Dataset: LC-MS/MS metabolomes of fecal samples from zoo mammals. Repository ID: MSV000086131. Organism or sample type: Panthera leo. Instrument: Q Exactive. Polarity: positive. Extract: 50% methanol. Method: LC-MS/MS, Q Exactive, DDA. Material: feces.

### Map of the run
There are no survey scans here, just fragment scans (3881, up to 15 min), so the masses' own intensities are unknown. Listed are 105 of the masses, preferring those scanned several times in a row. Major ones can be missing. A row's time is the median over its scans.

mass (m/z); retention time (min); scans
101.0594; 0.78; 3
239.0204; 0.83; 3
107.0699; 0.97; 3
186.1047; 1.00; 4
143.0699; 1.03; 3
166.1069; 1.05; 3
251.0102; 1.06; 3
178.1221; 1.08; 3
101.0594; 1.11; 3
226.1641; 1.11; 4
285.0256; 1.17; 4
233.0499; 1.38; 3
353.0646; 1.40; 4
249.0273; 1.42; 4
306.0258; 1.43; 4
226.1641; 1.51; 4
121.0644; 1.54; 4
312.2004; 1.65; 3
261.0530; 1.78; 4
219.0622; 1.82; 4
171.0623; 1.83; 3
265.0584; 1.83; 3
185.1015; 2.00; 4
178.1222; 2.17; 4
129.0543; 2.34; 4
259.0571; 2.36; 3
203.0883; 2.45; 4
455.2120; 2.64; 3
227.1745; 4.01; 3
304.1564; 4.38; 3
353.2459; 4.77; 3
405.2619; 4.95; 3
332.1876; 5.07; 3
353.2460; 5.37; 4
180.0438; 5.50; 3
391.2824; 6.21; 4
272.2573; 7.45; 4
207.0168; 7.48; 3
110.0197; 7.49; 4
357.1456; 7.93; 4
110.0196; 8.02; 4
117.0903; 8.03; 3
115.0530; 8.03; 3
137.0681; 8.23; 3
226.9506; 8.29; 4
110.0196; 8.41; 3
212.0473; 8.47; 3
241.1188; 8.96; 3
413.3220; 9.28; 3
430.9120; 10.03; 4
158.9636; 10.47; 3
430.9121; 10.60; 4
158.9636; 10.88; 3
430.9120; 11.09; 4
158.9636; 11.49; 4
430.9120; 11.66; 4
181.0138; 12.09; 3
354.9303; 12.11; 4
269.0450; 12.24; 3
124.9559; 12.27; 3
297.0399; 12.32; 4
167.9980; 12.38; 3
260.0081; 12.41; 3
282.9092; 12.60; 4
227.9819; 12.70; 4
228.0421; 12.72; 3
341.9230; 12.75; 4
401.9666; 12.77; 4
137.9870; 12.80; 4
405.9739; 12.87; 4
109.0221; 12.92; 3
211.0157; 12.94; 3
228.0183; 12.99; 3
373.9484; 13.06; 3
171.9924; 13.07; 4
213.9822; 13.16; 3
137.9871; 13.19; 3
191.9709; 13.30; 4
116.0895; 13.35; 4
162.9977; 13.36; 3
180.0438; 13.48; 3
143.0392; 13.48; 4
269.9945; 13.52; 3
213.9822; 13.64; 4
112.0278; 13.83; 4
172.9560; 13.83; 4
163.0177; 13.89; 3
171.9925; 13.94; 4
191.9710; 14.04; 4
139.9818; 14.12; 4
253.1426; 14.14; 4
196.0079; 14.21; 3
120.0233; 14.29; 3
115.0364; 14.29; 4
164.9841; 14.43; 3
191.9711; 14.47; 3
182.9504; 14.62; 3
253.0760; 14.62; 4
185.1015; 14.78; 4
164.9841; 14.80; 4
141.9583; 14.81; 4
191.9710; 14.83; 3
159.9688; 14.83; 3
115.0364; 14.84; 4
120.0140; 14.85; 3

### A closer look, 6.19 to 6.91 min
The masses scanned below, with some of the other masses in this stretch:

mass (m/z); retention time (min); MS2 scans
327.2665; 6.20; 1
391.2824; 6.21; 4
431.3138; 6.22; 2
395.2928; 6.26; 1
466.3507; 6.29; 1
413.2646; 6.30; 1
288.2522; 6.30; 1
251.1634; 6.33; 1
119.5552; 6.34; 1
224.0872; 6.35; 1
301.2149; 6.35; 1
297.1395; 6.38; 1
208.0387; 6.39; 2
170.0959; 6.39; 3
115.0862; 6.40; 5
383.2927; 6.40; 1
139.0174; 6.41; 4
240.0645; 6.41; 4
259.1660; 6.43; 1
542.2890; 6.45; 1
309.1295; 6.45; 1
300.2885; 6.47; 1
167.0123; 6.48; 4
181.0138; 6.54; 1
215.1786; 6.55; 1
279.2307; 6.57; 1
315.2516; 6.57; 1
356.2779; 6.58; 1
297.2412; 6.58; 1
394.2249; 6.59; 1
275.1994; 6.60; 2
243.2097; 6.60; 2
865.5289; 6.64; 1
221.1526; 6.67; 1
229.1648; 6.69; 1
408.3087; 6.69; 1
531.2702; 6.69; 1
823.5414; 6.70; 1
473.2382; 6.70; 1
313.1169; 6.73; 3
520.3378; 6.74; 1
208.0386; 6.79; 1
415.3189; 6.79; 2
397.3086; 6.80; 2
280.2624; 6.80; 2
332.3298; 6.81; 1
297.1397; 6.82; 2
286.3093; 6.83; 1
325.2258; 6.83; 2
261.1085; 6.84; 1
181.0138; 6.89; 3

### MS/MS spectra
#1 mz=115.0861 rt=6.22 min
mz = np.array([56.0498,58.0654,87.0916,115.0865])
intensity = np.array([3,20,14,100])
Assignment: Likely formula C5H10N2O ([M+H]+, ion C5H11N2O+). Estimated probability 0.90.
Ranked candidates for C5H10N2O [M+H]+:
  1,3-Dimethyl-2-imidazolidinone, CN1CCN(C)C1=O 0.34
  1-methylpiperazin-2-one, CN1CCNCC1=O 0.07
  none of these 0.59
Peak formulas, by exact mass:
  m/z 115.0865 precursor
  m/z 87.0916 C4H11N2+ loss of CO
  m/z 58.0654 C3H8N+ loss of C2H3NO
  m/z 56.0498 C3H6N+ loss of C2H5NO

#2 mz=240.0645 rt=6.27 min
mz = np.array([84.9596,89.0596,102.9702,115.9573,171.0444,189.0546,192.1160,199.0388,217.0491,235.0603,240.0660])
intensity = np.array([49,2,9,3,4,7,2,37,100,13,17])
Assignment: Likely calcium adduct ion: CaC8H14N3O3+. Estimated probability 0.84.

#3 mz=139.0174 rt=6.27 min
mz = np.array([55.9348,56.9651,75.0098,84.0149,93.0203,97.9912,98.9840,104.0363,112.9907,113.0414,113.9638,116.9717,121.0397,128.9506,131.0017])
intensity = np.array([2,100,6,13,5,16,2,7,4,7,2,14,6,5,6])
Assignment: Likely calcium adduct ion: CaC4H7N2O+. Estimated probability 0.92.

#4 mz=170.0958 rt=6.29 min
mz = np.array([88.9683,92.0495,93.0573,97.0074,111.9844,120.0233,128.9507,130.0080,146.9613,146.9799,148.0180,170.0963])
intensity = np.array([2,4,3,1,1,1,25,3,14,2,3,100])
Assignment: Best ion formula, uncertain: C12H12N+.

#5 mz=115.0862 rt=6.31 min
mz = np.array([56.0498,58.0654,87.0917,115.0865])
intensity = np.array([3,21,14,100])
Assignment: [M+H]+ of C5H10N2O; best candidate, uncertain: 1,3-Dimethyl-2-imidazolidinone, CN1CCN(C)C1=O. Estimated probability 0.68.
Ranked candidates for C5H10N2O [M+H]+:
  1,3-Dimethyl-2-imidazolidinone, CN1CCN(C)C1=O 0.68
  1-methylpiperazin-2-one, CN1CCNCC1=O 0.07
  none of these 0.25
Peak formulas, by exact mass:
  m/z 115.0865 precursor
  m/z 87.0917 C4H11N2+ loss of CO
  m/z 58.0654 C3H8N+ loss of C2H3NO
  m/z 56.0498 C3H6N+ loss of C2H5NO

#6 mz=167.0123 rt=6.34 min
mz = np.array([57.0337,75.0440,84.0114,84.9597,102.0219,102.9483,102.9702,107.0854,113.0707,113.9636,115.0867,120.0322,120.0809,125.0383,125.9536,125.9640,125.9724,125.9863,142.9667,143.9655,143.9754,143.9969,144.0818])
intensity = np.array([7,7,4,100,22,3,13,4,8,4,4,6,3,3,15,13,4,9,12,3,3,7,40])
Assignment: Likely calcium adduct ion: CaC5H7N2O2+. Estimated probability 0.60.

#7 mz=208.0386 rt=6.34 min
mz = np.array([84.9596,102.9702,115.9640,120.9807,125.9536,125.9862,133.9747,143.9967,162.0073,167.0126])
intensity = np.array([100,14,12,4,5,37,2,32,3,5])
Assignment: Likely calcium adduct ion: CaC7H10N3O2+. Estimated probability 0.80.

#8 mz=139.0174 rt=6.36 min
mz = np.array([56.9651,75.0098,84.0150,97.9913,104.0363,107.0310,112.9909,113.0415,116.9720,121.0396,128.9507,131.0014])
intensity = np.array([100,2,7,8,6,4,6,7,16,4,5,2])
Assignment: Likely calcium adduct ion: CaC4H7N2O+. Estimated probability 0.92.

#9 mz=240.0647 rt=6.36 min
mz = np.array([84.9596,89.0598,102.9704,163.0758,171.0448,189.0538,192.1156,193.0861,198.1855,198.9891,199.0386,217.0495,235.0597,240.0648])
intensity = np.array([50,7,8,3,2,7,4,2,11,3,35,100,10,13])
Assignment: Likely calcium adduct ion: CaC8H14N3O3+. Estimated probability 0.84.

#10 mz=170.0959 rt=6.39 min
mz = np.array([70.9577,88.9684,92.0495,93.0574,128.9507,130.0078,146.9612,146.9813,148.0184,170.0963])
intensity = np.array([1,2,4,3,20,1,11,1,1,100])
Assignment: Best ion formula, uncertain: C12H12N+.

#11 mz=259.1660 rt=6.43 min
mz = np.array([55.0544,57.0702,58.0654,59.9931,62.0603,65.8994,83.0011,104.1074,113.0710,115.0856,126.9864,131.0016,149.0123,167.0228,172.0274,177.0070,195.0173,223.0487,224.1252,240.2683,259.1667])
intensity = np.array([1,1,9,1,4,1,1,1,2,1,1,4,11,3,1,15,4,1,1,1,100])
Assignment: Best ion formula, uncertain: C15H24NaO2+. Another ion of the same compound would help confirm this.

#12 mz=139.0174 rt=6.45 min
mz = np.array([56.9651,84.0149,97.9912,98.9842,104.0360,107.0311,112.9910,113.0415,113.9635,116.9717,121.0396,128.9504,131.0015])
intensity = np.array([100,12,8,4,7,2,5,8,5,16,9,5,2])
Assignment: Likely calcium adduct ion: CaC4H7N2O+. Estimated probability 0.92.

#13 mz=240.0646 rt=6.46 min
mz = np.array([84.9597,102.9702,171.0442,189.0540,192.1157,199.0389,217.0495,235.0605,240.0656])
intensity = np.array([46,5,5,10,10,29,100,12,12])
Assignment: Likely calcium adduct ion: CaC8H14N3O3+. Estimated probability 0.84.

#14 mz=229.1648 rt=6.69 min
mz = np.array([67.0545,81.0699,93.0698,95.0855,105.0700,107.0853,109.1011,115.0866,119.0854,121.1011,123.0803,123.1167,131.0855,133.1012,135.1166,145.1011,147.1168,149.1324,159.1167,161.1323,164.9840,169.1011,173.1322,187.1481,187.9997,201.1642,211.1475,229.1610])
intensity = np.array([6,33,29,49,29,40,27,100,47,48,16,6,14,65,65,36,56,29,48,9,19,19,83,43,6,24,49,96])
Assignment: Ion formula C10H21N4O2+; adduct and structure open. This scan alone may not settle the call.

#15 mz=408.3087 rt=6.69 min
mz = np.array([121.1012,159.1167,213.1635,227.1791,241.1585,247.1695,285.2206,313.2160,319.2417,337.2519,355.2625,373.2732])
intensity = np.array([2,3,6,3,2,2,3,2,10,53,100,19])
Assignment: Likely formula C24H38O4 ([M+NH4]+, ion C24H42NO4+). Estimated probability 0.94. Likely class: Steroids and steroid derivatives.
Ranked candidates for C24H38O4 [M+NH4]+:
  12alpha-hydroxy-3-oxo-5beta-cholan-24-oate, CC(CCC(=O)O)C1CCC2C3CCC4CC(=O)CCC4(C)C3CC(O)C12C 0.28
  7alpha-hydroxy-3-oxo-5beta-cholan-24-oate, CC(CCC(=O)O)C1CCC2C3C(O)CC4CC(=O)CCC4(C)C3CCC12C 0.21
  CC(CCC(=O)O)C1CCC2C3CC(=O)C4CC(O)CCC4(C)C3CCC12C 0.03
  none of these 0.48
Peak formulas, by exact mass:
  m/z 373.2732 C24H37O3+ loss of H2O + NH3
  m/z 355.2625 C24H35O2+ loss of 2 H2O + NH3
  m/z 337.2519 C24H33O+
  m/z 319.2417 C24H31+
  m/z 213.1635 C16H21+

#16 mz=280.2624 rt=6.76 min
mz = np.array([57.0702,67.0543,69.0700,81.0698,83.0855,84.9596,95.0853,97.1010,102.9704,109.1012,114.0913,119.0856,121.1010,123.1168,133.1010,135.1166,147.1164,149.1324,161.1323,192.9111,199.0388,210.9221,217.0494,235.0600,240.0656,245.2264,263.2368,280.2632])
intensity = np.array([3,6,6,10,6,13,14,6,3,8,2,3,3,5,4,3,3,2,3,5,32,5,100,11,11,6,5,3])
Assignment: Ion formula C18H34NO+; adduct and structure open. Another ion of the same compound would help confirm this. Much of the strong signal is not assigned to this ion.

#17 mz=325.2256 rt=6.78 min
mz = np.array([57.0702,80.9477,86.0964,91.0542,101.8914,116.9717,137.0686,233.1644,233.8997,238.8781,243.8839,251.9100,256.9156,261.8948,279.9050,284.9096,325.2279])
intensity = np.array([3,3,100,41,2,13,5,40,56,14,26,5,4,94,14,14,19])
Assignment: Likely Denatonium, CC[N+](CC)(CC(=O)Nc1c(C)cccc1C)Cc1ccccc1 (C21H29N2O, [M]+). Much of the strong signal is not assigned to this ion.

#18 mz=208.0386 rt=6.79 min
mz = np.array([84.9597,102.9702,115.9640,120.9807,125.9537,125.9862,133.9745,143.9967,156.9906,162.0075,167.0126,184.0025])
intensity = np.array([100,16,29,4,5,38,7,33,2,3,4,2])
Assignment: Likely calcium adduct ion: CaC7H10N3O2+. Estimated probability 0.80.

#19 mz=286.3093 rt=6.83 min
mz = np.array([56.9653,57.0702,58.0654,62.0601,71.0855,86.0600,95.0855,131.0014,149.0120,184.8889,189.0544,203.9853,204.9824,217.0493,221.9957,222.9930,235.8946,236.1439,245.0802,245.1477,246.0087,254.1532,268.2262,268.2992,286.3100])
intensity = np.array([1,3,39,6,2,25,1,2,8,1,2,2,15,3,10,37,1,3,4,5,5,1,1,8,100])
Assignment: Best ion formula, uncertain: C18H40NO+. This spectrum alone may not be enough to confirm it.

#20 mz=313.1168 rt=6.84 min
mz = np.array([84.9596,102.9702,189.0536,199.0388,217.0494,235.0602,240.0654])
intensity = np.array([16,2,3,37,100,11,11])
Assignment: Candidate ion formulas, none certain: C17H17N2O4+ 0.83. The first would be C17H16N2O4 as [M+H]+. Assuming C17H17N2O4+: assigned ions: 240.0654 C14H10NO3+, 217.0494 C12H9O4+, 199.0388 C12H7O3+.

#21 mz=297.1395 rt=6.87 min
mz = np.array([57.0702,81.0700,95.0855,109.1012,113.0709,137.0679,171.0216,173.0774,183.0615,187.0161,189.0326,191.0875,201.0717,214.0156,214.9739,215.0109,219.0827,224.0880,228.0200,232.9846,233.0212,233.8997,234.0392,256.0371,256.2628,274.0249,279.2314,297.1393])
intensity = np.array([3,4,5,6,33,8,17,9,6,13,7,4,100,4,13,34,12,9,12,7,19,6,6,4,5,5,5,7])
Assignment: Reads as metal adduct ion. Estimated probability 0.58.

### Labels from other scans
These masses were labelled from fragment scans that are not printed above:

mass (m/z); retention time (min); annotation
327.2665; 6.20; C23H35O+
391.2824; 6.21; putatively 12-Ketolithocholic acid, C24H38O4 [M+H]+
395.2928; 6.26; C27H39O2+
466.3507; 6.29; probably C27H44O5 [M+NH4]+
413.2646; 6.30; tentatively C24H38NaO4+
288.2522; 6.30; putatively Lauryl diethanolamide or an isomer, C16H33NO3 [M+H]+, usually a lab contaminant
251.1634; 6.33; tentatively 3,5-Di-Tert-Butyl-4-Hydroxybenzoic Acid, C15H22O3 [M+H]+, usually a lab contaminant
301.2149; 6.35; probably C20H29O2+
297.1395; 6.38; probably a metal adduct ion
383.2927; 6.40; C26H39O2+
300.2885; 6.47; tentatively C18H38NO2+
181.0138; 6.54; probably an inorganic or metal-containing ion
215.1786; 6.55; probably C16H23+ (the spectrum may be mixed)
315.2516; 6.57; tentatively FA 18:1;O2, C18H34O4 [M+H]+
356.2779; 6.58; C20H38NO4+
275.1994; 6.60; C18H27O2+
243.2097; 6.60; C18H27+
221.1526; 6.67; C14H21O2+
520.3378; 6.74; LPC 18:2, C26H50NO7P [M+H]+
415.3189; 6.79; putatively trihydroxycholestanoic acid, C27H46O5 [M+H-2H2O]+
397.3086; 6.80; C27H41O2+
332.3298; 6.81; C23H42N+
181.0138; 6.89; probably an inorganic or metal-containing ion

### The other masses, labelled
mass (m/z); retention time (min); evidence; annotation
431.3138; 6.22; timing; probably [M+H-H2O]+ of the molecule that gives 466.3507 (C27H44O5)
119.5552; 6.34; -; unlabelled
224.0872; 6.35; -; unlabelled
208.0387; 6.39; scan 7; probably a calcium adduct ion
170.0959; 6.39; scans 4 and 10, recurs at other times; tentatively C12H12N+ (perhaps background, or a peak's tail)
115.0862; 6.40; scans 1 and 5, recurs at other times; tentatively 1,3-Dimethyl-2-imidazolidinone, C5H10N2O [M+H]+ (perhaps background, or a peak's tail)
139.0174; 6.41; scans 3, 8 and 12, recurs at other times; probably a calcium adduct ion (perhaps background, or a peak's tail)
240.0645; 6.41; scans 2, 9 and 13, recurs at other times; probably a calcium adduct ion (perhaps background, or a peak's tail)
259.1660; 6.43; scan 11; tentatively C15H24NaO2+
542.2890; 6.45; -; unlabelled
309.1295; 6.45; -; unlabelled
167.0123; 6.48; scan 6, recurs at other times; probably a calcium adduct ion (perhaps background, or a peak's tail)
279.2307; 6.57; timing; probably [M+H-2H2O]+ of the molecule that gives 315.2516 (tentatively FA 18:1;O2)
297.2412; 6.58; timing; probably [M+H-H2O]+ of the molecule that gives 315.2516 (tentatively FA 18:1;O2)
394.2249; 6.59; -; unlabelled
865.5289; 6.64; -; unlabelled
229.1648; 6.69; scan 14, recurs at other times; probably C10H21N4O2+ (perhaps background, or a peak's tail)
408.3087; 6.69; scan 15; probably C24H38O4 [M+NH4]+
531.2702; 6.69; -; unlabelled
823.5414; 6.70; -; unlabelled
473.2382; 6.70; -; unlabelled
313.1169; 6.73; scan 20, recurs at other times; unlabelled (perhaps background, or a peak's tail)
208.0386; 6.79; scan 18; probably a calcium adduct ion
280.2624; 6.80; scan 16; probably C18H34NO+ (the spectrum may be mixed)
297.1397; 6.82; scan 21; probably a metal adduct ion
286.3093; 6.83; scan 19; tentatively C18H40NO+
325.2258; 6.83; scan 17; likely Denatonium, C21H29N2O [M]+ (the spectrum may be mixed), usually a lab contaminant
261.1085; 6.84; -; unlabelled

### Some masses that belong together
- At 6.29 min, 2 masses probably come from one molecule, C27H44O5: 466.3507 [M+NH4]+ and 431.3138 [M+H-H2O]+.
- At 6.57 min, 3 masses probably come from one molecule, tentatively FA 18:1;O2 (C18H34O4): 315.2516 [M+H]+, 297.2412 [M+H-H2O]+ and 279.2307 [M+H-2H2O]+.